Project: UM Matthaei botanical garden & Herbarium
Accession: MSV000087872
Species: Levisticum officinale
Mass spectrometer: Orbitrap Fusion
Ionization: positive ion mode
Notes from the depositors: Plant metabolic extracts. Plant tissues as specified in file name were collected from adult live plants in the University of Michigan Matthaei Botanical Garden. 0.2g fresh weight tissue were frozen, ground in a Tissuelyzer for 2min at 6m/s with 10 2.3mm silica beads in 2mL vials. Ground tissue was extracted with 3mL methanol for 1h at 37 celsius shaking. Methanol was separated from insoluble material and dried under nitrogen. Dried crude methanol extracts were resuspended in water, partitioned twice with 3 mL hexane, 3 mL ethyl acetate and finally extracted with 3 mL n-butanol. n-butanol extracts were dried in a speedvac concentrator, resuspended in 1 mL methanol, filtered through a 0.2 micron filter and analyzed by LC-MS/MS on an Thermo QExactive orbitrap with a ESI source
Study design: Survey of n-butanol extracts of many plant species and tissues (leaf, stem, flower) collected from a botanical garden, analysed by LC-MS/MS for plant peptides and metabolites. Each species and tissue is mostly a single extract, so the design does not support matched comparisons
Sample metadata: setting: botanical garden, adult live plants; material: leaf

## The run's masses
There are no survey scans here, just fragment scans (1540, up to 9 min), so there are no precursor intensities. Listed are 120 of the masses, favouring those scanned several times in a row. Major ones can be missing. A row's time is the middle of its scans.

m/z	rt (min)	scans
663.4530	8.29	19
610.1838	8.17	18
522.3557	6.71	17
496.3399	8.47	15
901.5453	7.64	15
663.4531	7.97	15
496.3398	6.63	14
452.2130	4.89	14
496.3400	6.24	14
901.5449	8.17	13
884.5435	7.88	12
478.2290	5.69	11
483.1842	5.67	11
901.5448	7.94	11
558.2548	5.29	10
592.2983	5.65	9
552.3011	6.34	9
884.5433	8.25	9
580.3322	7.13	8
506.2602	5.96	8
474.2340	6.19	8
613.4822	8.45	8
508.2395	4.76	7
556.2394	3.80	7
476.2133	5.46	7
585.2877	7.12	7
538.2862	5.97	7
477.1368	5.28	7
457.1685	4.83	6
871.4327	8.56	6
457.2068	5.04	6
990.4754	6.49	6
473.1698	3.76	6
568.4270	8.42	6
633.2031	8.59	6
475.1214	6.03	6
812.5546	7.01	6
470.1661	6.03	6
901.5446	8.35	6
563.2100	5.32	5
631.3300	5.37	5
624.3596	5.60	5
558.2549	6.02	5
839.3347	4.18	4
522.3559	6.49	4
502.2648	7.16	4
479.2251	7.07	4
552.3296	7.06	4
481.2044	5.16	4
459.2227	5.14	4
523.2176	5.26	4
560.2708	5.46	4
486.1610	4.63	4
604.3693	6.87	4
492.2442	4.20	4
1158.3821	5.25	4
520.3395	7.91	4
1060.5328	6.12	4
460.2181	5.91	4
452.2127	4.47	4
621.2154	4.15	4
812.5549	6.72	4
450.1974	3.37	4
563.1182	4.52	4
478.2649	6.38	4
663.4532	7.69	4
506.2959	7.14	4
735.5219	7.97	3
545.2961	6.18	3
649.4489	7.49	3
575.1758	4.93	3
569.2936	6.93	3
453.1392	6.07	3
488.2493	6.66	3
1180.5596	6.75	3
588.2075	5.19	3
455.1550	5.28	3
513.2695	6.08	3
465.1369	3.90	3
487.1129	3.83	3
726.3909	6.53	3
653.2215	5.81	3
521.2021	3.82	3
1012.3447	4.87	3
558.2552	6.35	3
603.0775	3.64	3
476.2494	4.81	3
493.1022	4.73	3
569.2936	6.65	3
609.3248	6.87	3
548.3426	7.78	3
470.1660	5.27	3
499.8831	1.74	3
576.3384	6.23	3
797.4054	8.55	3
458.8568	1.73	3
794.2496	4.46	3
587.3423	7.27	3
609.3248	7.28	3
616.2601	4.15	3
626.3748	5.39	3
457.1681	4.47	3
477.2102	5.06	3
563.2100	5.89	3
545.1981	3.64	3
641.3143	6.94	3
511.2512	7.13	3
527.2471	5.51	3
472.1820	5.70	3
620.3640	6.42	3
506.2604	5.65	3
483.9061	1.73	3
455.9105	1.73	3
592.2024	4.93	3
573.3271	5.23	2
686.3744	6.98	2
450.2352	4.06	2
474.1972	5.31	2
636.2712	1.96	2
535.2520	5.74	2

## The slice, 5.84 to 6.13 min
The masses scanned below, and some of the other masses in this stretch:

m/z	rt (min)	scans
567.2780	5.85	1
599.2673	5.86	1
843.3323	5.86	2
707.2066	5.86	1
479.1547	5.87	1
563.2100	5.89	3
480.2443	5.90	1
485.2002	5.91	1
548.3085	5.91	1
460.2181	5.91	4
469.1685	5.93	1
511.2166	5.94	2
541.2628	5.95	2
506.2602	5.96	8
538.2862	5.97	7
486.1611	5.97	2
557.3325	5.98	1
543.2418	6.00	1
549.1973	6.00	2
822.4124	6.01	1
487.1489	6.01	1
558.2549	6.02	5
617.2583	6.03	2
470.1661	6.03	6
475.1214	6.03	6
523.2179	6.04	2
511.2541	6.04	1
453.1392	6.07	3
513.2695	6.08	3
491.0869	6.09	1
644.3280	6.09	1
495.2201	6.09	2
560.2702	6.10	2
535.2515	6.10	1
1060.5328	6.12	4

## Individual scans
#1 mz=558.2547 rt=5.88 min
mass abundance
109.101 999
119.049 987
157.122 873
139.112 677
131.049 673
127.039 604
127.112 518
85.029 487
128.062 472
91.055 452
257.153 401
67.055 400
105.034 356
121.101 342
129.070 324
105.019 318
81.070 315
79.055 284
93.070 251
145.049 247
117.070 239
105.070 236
Ion C26H40NO12+, likely [M+NH4]+ of C26H36O12; structure open.
Peak assignments: 67.055 C5H7+; 79.055 C6H7+; 81.070 C6H9+; 85.029 C4H5O2+; 91.055 C7H7+; 93.070 C7H9+; 105.019 C3H5O4+; 105.034 C7H5O+; 105.070 C8H9+; 109.101 C8H13+; 117.070 C9H9+; 119.049 C8H7O+; 121.101 C9H13+; 127.039 C6H7O3+; 127.112 C8H15O+; 128.062 C10H8+•; 129.070 C10H9+; 131.049 C9H7O+; 139.112 C9H15O+; 145.049 C6H9O4+; 157.122 C9H17O2+; 257.153 C17H21O2+

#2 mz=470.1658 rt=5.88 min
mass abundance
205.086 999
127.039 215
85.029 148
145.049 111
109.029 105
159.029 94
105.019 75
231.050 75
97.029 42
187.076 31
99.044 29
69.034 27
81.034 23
Ion C21H28NO11+, likely [M+NH4]+ of C21H24O11; structure open.
Chance of each structure for C21H24O11 [M+NH4]+: 7-Hydroxybutylidenephthalide 7-(6-malonylglucoside), CCCC=C1OC(=O)c2c(OC3OC(COC(=O)CC(=O)O)C(O)C(O)C3O)cccc21: 0.34; not listed: 0.66
Peak assignments: 85.029 C4H5O2+; 97.029 C5H5O2+; 105.019 C3H5O4+; 109.029 C6H5O2+; 127.039 C6H7O3+; 145.049 C6H9O4+; 159.029 C6H7O5+; 205.086 C12H13O3+; 231.050 C9H11O7+

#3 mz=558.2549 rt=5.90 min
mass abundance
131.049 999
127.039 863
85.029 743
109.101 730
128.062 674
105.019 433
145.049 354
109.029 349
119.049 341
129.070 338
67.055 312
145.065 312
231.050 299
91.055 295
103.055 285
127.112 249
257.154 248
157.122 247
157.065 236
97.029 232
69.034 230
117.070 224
Ion C26H40NO12+, likely [M+NH4]+ of C26H36O12; structure open.
Peak assignments: 67.055 C5H7+; 69.034 C4H5O+; 85.029 C4H5O2+; 91.055 C7H7+; 97.029 C5H5O2+; 103.055 C8H7+; 105.019 C3H5O4+; 109.029 C6H5O2+; 109.101 C8H13+; 117.070 C9H9+; 119.049 C8H7O+; 127.039 C6H7O3+; 127.112 C8H15O+; 128.062 C10H8+•; 129.070 C10H9+; 131.049 C9H7O+; 145.049 C6H9O4+; 145.065 C10H9O+; 157.065 C11H9O+; 157.122 C9H17O2+; 231.050 C9H11O7+; 257.154 C17H21O2+

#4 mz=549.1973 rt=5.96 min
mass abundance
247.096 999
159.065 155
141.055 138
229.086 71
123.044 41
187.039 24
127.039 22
Best ion formula, uncertain: C27H33O12+.
Peak assignments: 123.044 C7H7O2+; 141.055 C7H9O3+; 159.065 C7H11O4+; 229.086 C14H13O3+; 247.096 C14H15O4+

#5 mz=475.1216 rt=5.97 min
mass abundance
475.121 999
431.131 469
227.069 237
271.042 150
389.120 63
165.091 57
Appears at about the same time as scan 2, and together they fit one molecule, C21H24O11, as [M+NH4]+ there and [M+Na]+ here. That would make the ion C21H24NaO11+.
Peak assignments: 165.091 C10H13O2+; 227.069 C12H12NaO3+; 271.042 C9H12NaO8+; 389.120 C18H22NaO8+ loss of C3H2O3; 431.131 C20H24NaO9+ loss of CO2; 475.121 C21H24NaO11+ precursor

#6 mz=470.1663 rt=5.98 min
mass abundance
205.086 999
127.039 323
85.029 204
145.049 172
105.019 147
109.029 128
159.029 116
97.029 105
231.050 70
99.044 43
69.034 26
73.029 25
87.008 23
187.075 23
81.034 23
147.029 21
Ion C21H28NO11+, likely [M+NH4]+ of C21H24O11; structure open.
Chance of each structure for C21H24O11 [M+NH4]+: 7-Hydroxybutylidenephthalide 7-(6-malonylglucoside), CCCC=C1OC(=O)c2c(OC3OC(COC(=O)CC(=O)O)C(O)C(O)C3O)cccc21: 0.34; not listed: 0.66
Peak assignments: 85.029 C4H5O2+; 97.029 C5H5O2+; 99.044 C5H7O2+; 105.019 C3H5O4+; 109.029 C6H5O2+; 127.039 C6H7O3+; 145.049 C6H9O4+; 159.029 C6H7O5+; 205.086 C12H13O3+; 231.050 C9H11O7+

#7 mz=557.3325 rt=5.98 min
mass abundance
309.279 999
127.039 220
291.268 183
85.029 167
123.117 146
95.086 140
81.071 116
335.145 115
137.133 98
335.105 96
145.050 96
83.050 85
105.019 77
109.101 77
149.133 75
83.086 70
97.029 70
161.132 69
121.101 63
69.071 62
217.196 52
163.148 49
Ion formula C29H49O10+; adduct and structure open. A better scan would help confirm this.
Peak assignments: 69.071 C5H9+; 81.071 C6H9+; 83.050 C5H7O+; 83.086 C6H11+; 85.029 C4H5O2+; 95.086 C7H11+; 97.029 C5H5O2+; 105.019 C3H5O4+; 109.101 C8H13+; 121.101 C9H13+; 123.117 C9H15+; 127.039 C6H7O3+; 137.133 C10H17+; 145.050 C6H9O4+; 149.133 C11H17+; 161.132 C12H17+; 163.148 C12H19+; 217.196 C16H25+; 291.268 C20H35O+; 309.279 C20H37O2+

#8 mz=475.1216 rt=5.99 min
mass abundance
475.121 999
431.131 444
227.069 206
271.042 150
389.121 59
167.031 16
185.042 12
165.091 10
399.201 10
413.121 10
Appears at about the same time as scan 2, and the two masses fit one molecule, C21H24O11, as [M+NH4]+ there and [M+Na]+ here. The ion is then C21H24NaO11+.
Peak assignments: 227.069 C12H12NaO3+; 271.042 C9H12NaO8+; 389.121 C18H22NaO8+ loss of C3H2O3; 431.131 C20H24NaO9+ loss of CO2; 475.121 C21H24NaO11+ precursor

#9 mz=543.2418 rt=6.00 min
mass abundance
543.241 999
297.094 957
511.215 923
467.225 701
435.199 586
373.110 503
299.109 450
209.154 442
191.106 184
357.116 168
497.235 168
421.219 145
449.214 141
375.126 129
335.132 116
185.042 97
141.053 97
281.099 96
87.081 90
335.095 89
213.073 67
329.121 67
Best ion formula, uncertain: C24H40NaO12+.
Peak assignments: 87.081 C5H11O+; 141.053 C5H10NaO3+; 185.042 C6H10NaO5+; 191.106 C12H15O2+; 209.154 C13H21O2+; 213.073 C8H14NaO5+; 281.099 C12H18NaO6+; 297.094 C12H18NaO7+; 329.121 C13H22NaO8+; 335.095 C11H20NaO10+; 335.132 C12H24NaO9+; 357.116 C14H22NaO9+; 373.110 C14H22NaO10+; 375.126 C14H24NaO10+; 421.219 C21H34NaO7+; 435.199 C21H32NaO8+; 449.214 C22H34NaO8+ loss of C2H6O4; 467.225 C22H36NaO9+ loss of C2H4O3; 497.235 C23H38NaO10+ loss of CH2O2; 511.215 C23H36NaO11+ loss of CH4O; 543.241 C24H40NaO12+ precursor

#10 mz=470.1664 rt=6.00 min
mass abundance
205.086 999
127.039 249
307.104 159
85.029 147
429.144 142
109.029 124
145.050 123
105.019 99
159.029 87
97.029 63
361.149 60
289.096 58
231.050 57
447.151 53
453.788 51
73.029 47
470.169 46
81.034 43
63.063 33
Ion C21H28NO11+, likely [M+NH4]+ of C21H24O11; structure open.
Chance of each structure for C21H24O11 [M+NH4]+: 7-Hydroxybutylidenephthalide 7-(6-malonylglucoside), CCCC=C1OC(=O)c2c(OC3OC(COC(=O)CC(=O)O)C(O)C(O)C3O)cccc21: 0.34; not listed: 0.66
Peak assignments: 73.029 C3H5O2+; 81.034 C5H5O+; 85.029 C4H5O2+; 97.029 C5H5O2+; 105.019 C3H5O4+; 109.029 C6H5O2+; 127.039 C6H7O3+; 145.050 C6H9O4+; 159.029 C6H7O5+; 205.086 C12H13O3+; 231.050 C9H11O7+; 307.104 C15H17NO6+•; 361.149 C16H25O9+; 470.169 C21H28NO11+ precursor

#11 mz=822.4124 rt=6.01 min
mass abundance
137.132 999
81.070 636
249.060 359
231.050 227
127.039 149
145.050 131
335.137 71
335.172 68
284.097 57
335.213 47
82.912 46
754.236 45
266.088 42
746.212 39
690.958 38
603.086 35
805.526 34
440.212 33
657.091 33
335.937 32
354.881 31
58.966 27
Best ion formula, uncertain: C38H64NO18+.
Peak assignments: 81.070 C6H9+; 127.039 C6H7O3+; 137.132 C10H17+; 145.050 C6H9O4+; 231.050 C9H11O7+; 249.060 C9H13O8+; 266.088 C9H16NO8+; 284.097 C9H18NO9+; 335.172 C15H27O8+

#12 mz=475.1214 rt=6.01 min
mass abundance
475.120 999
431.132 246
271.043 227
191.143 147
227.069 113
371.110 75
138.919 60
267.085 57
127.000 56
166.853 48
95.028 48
Elutes with scan 2, and the two masses fit one molecule, C21H24O11, as [M+NH4]+ there and [M+Na]+ here. [M+Na]+ of C21H24O11; a weak lead is 7-Hydroxybutylidenephthalide 7-(6-malonylglucoside), CCCC=C1OC(=O)c2c(OC3OC(COC(=O)CC(=O)O)C(O)C(O)C3O)cccc21 or something close to it.
Peak assignments: 127.000 C3H4NaO4+; 191.143 C13H19O+; 227.069 C12H12NaO3+; 267.085 C11H16NaO6+; 271.043 C9H12NaO8+; 371.110 C18H20NaO7+; 431.132 C20H24NaO9+ loss of CO2; 475.120 C21H24NaO11+ precursor

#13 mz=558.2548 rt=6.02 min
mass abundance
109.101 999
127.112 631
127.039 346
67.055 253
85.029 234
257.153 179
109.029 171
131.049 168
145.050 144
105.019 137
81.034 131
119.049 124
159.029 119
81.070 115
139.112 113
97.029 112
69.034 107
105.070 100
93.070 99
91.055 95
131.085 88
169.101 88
Ion C26H40NO12+, likely [M+NH4]+ of C26H36O12; structure open.
Peak assignments: 67.055 C5H7+; 69.034 C4H5O+; 81.034 C5H5O+; 81.070 C6H9+; 85.029 C4H5O2+; 91.055 C7H7+; 93.070 C7H9+; 97.029 C5H5O2+; 105.019 C3H5O4+; 105.070 C8H9+; 109.029 C6H5O2+; 109.101 C8H13+; 119.049 C8H7O+; 127.039 C6H7O3+; 127.112 C8H15O+; 131.049 C9H7O+; 131.085 C10H11+; 139.112 C9H15O+; 145.050 C6H9O4+; 159.029 C6H7O5+; 169.101 C13H13+

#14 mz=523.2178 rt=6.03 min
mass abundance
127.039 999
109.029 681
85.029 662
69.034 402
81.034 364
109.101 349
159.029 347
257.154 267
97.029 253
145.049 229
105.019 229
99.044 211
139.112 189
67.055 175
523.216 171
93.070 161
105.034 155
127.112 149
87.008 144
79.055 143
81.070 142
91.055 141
Appears at about the same time as scan 1, and together they fit one molecule, C26H36O12, as [M+NH4]+ there and [M+H-H2O]+ here. That would make the ion C26H35O11+.
Peak assignments: 67.055 C5H7+; 69.034 C4H5O+; 79.055 C6H7+; 81.034 C5H5O+; 81.070 C6H9+; 85.029 C4H5O2+; 87.008 C3H3O3+; 91.055 C7H7+; 93.070 C7H9+; 97.029 C5H5O2+; 99.044 C5H7O2+; 105.019 C3H5O4+; 105.034 C7H5O+; 109.029 C6H5O2+; 109.101 C8H13+; 127.039 C6H7O3+; 127.112 C8H15O+; 139.112 C9H15O+; 145.049 C6H9O4+; 159.029 C6H7O5+; 257.154 C17H21O2+; 523.216 C26H35O11+ precursor

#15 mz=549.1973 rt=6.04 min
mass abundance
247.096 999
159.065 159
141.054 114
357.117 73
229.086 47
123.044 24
Best ion formula, uncertain: C27H33O12+.
Peak assignments: 141.054 C7H9O3+; 159.065 C7H11O4+; 229.086 C14H13O3+; 247.096 C14H15O4+

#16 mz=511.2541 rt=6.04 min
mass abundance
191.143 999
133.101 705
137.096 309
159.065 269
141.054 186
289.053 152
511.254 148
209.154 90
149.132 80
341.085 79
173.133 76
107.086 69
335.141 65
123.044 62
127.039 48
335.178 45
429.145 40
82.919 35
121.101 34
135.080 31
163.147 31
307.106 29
Ion C26H39O10+, likely [M+H]+ of C26H38O10; structure open. A better scan would help confirm this.
Chance of each structure for C26H38O10 [M+H]+: CC1(COC2OC(COC(=O)CC(=O)O)C(O)C(O)C2O)CCCC2(C)C3CCC(=O)C=C3CCC12 (in silico): 0.11; not listed: 0.89
Peak assignments: 107.086 C8H11+; 123.044 C7H7O2+; 127.039 C6H7O3+; 133.101 C10H13+; 137.096 C9H13O+; 141.054 C7H9O3+; 149.132 C11H17+; 159.065 C7H11O4+; 173.133 C13H17+; 191.143 C13H19O+; 209.154 C13H21O2+; 511.254 C26H39O10+ precursor

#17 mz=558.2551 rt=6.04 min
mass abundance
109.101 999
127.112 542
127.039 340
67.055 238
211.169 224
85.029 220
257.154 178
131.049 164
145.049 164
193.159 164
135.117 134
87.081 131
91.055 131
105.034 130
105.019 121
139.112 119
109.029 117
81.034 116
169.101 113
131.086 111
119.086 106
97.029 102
Ion C26H40NO12+, likely [M+NH4]+ of C26H36O12; structure open.
Peak assignments: 67.055 C5H7+; 81.034 C5H5O+; 85.029 C4H5O2+; 87.081 C5H11O+; 91.055 C7H7+; 97.029 C5H5O2+; 105.019 C3H5O4+; 105.034 C7H5O+; 109.029 C6H5O2+; 109.101 C8H13+; 119.086 C9H11+; 127.039 C6H7O3+; 127.112 C8H15O+; 131.049 C9H7O+; 131.086 C10H11+; 135.117 C10H15+; 139.112 C9H15O+; 145.049 C6H9O4+; 169.101 C13H13+; 193.159 C13H21O+; 257.154 C17H21O2+

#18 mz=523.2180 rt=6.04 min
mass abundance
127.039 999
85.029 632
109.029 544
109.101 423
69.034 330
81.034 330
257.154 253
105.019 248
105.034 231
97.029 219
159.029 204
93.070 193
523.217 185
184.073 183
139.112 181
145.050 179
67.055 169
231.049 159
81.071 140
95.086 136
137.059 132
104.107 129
Comes out with scan 1, and together they fit one molecule, C26H36O12, as [M+NH4]+ there and [M+H-H2O]+ here. The ion is then C26H35O11+.
Peak assignments: 67.055 C5H7+; 69.034 C4H5O+; 81.034 C5H5O+; 81.071 C6H9+; 85.029 C4H5O2+; 93.070 C7H9+; 95.086 C7H11+; 97.029 C5H5O2+; 105.019 C3H5O4+; 105.034 C7H5O+; 109.029 C6H5O2+; 109.101 C8H13+; 127.039 C6H7O3+; 137.059 C8H9O2+; 139.112 C9H15O+; 145.050 C6H9O4+; 159.029 C6H7O5+; 231.049 C9H11O7+; 257.154 C17H21O2+; 523.217 C26H35O11+ precursor

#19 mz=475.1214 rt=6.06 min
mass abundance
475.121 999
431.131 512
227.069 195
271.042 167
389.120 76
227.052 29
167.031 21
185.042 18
Comes out with scan 2, and together they fit one molecule, C21H24O11, as [M+NH4]+ there and [M+Na]+ here. So this ion is probably C21H24NaO11+.
Peak assignments: 167.031 C6H8NaO4+; 227.052 C8H12NaO6+; 227.069 C12H12NaO3+; 271.042 C9H12NaO8+; 389.120 C18H22NaO8+ loss of C3H2O3; 431.131 C20H24NaO9+ loss of CO2; 475.121 C21H24NaO11+ precursor

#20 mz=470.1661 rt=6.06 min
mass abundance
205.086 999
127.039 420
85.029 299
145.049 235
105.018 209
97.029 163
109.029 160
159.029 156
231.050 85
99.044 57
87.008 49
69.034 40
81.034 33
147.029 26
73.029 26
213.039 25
Comes out with scan 12, and the two masses fit one molecule, C21H24O11, as [M+Na]+ there and [M+NH4]+ here. So this ion is probably C21H28NO11+.
Chance of each structure for C21H24O11 [M+NH4]+: 7-Hydroxybutylidenephthalide 7-(6-malonylglucoside), CCCC=C1OC(=O)c2c(OC3OC(COC(=O)CC(=O)O)C(O)C(O)C3O)cccc21: 0.34; not listed: 0.66
Peak assignments: 69.034 C4H5O+; 85.029 C4H5O2+; 87.008 C3H3O3+; 97.029 C5H5O2+; 99.044 C5H7O2+; 105.018 C3H5O4+; 109.029 C6H5O2+; 127.039 C6H7O3+; 145.049 C6H9O4+; 159.029 C6H7O5+; 205.086 C12H13O3+; 231.050 C9H11O7+

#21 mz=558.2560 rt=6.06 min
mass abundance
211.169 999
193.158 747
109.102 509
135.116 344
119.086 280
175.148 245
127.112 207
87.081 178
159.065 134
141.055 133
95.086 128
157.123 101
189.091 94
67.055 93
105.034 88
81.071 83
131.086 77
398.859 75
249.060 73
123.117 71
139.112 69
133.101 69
Ion C26H40NO12+, likely [M+NH4]+ of C26H36O12; structure open. A better scan would help confirm this.
Peak assignments: 67.055 C5H7+; 81.071 C6H9+; 87.081 C5H11O+; 95.086 C7H11+; 105.034 C7H5O+; 109.102 C8H13+; 119.086 C9H11+; 123.117 C9H15+; 127.112 C8H15O+; 131.086 C10H11+; 133.101 C10H13+; 135.116 C10H15+; 139.112 C9H15O+; 141.055 C7H9O3+; 157.123 C9H17O2+; 159.065 C7H11O4+; 175.148 C13H19+; 189.091 C12H13O2+; 193.158 C13H21O+; 211.169 C13H23O2+; 249.060 C9H13O8+

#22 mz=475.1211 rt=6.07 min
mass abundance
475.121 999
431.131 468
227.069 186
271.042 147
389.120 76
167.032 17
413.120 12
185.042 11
Comes out with scan 2, and the two masses fit one molecule, C21H24O11, as [M+NH4]+ there and [M+Na]+ here. So this ion is probably C21H24NaO11+.
Peak assignments: 227.069 C12H12NaO3+; 271.042 C9H12NaO8+; 389.120 C18H22NaO8+ loss of C3H2O3; 431.131 C20H24NaO9+ loss of CO2; 475.121 C21H24NaO11+ precursor

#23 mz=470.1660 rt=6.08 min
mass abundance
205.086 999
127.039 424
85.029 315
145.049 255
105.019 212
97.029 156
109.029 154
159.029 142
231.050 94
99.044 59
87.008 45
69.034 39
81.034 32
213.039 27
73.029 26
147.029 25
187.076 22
Elutes with scan 12, and together they fit one molecule, C21H24O11, as [M+Na]+ there and [M+NH4]+ here. That would make the ion C21H28NO11+.
Chance of each structure for C21H24O11 [M+NH4]+: 7-Hydroxybutylidenephthalide 7-(6-malonylglucoside), CCCC=C1OC(=O)c2c(OC3OC(COC(=O)CC(=O)O)C(O)C(O)C3O)cccc21: 0.34; not listed: 0.66
Peak assignments: 85.029 C4H5O2+; 87.008 C3H3O3+; 97.029 C5H5O2+; 99.044 C5H7O2+; 105.019 C3H5O4+; 109.029 C6H5O2+; 127.039 C6H7O3+; 145.049 C6H9O4+; 159.029 C6H7O5+; 205.086 C12H13O3+; 231.050 C9H11O7+

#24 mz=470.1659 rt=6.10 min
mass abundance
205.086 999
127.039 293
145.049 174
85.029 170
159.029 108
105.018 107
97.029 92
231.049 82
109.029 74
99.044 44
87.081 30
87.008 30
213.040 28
Appears at about the same time as scan 12, and the two masses fit one molecule, C21H24O11, as [M+Na]+ there and [M+NH4]+ here. The ion is then C21H28NO11+.
Chance of each structure for C21H24O11 [M+NH4]+: 7-Hydroxybutylidenephthalide 7-(6-malonylglucoside), CCCC=C1OC(=O)c2c(OC3OC(COC(=O)CC(=O)O)C(O)C(O)C3O)cccc21: 0.34; not listed: 0.66
Peak assignments: 85.029 C4H5O2+; 97.029 C5H5O2+; 99.044 C5H7O2+; 105.018 C3H5O4+; 109.029 C6H5O2+; 127.039 C6H7O3+; 145.049 C6H9O4+; 159.029 C6H7O5+; 205.086 C12H13O3+

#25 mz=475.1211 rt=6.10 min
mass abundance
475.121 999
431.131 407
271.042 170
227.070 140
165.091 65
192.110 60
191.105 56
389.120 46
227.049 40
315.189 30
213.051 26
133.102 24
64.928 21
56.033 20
This mass peaks at the same time as that of scan 2, and the two masses fit one molecule, C21H24O11, as [M+NH4]+ there and [M+Na]+ here. That would make the ion C21H24NaO11+.
Peak assignments: 133.102 C10H13+; 165.091 C10H13O2+; 191.105 C10H16NaO2+; 227.070 C14H11O3+; 271.042 C9H12NaO8+; 389.120 C18H22NaO8+ loss of C3H2O3; 431.131 C20H24NaO9+ loss of CO2; 475.121 C21H24NaO11+ precursor

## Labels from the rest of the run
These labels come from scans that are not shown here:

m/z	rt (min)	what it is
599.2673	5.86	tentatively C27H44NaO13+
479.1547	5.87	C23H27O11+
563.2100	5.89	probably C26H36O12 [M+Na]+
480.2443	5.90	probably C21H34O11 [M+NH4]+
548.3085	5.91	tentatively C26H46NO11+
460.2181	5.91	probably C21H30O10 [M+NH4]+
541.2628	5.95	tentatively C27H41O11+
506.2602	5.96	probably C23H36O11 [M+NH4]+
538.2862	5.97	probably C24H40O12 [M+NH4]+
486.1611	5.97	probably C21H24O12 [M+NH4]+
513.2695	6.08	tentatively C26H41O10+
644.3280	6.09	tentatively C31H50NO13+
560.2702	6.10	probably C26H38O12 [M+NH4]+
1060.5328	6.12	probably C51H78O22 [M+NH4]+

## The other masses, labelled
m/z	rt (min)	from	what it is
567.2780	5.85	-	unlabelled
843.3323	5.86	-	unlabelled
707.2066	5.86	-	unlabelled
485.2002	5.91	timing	probably [M+Na]+ of the molecule that gives 480.2443 (C21H34O11)
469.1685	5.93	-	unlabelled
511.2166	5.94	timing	probably [M+Na]+ of the molecule that gives 506.2602 (C23H36O11)
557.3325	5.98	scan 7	probably C29H49O10+
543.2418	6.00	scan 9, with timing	probably [M+Na]+ of the molecule that gives 538.2862 (C24H40O12)
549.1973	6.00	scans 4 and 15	tentatively C27H33O12+
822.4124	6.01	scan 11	tentatively C38H64NO18+
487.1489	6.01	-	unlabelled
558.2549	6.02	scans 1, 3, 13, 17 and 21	probably C26H36O12 [M+NH4]+
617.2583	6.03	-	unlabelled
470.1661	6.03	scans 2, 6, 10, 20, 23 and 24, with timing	probably [M+NH4]+ of the molecule that gives 475.1214 (C21H24O11)
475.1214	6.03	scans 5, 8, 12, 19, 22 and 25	tentatively 7-Hydroxybutylidenephthalide 7-(6-malonylglucoside) or an isomer, C21H24O11 [M+Na]+
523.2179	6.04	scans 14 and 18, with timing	probably [M+H-H2O]+ of the molecule that gives 558.2549 (C26H36O12)
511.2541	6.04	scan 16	probably C26H38O10 [M+H]+
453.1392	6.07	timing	probably [M+H]+ of the molecule that gives 475.1214 (C21H24O11)
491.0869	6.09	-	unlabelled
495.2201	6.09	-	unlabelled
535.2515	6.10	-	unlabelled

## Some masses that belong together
- At 5.90 min, 2 masses probably come from one molecule, C21H34O11: 480.2443 [M+NH4]+ and 485.2002 [M+Na]+.
- At 5.96 min, 2 masses probably come from one molecule, C23H36O11: 506.2602 [M+NH4]+ and 511.2166 [M+Na]+.
- At 5.97 min, 2 masses probably come from one molecule, C24H40O12: 538.2862 [M+NH4]+ and 543.2418 [M+Na]+.
- At 6.02 min, 2 masses probably come from one molecule, C26H36O12: 558.2549 [M+NH4]+ and 523.2179 [M+H-H2O]+.
- At 6.03 min, 3 masses probably come from one molecule, tentatively 7-Hydroxybutylidenephthalide 7-(6-malonylglucoside) or an isomer (C21H24O11): 475.1214 [M+Na]+, 453.1392 [M+H]+ and 470.1661 [M+NH4]+.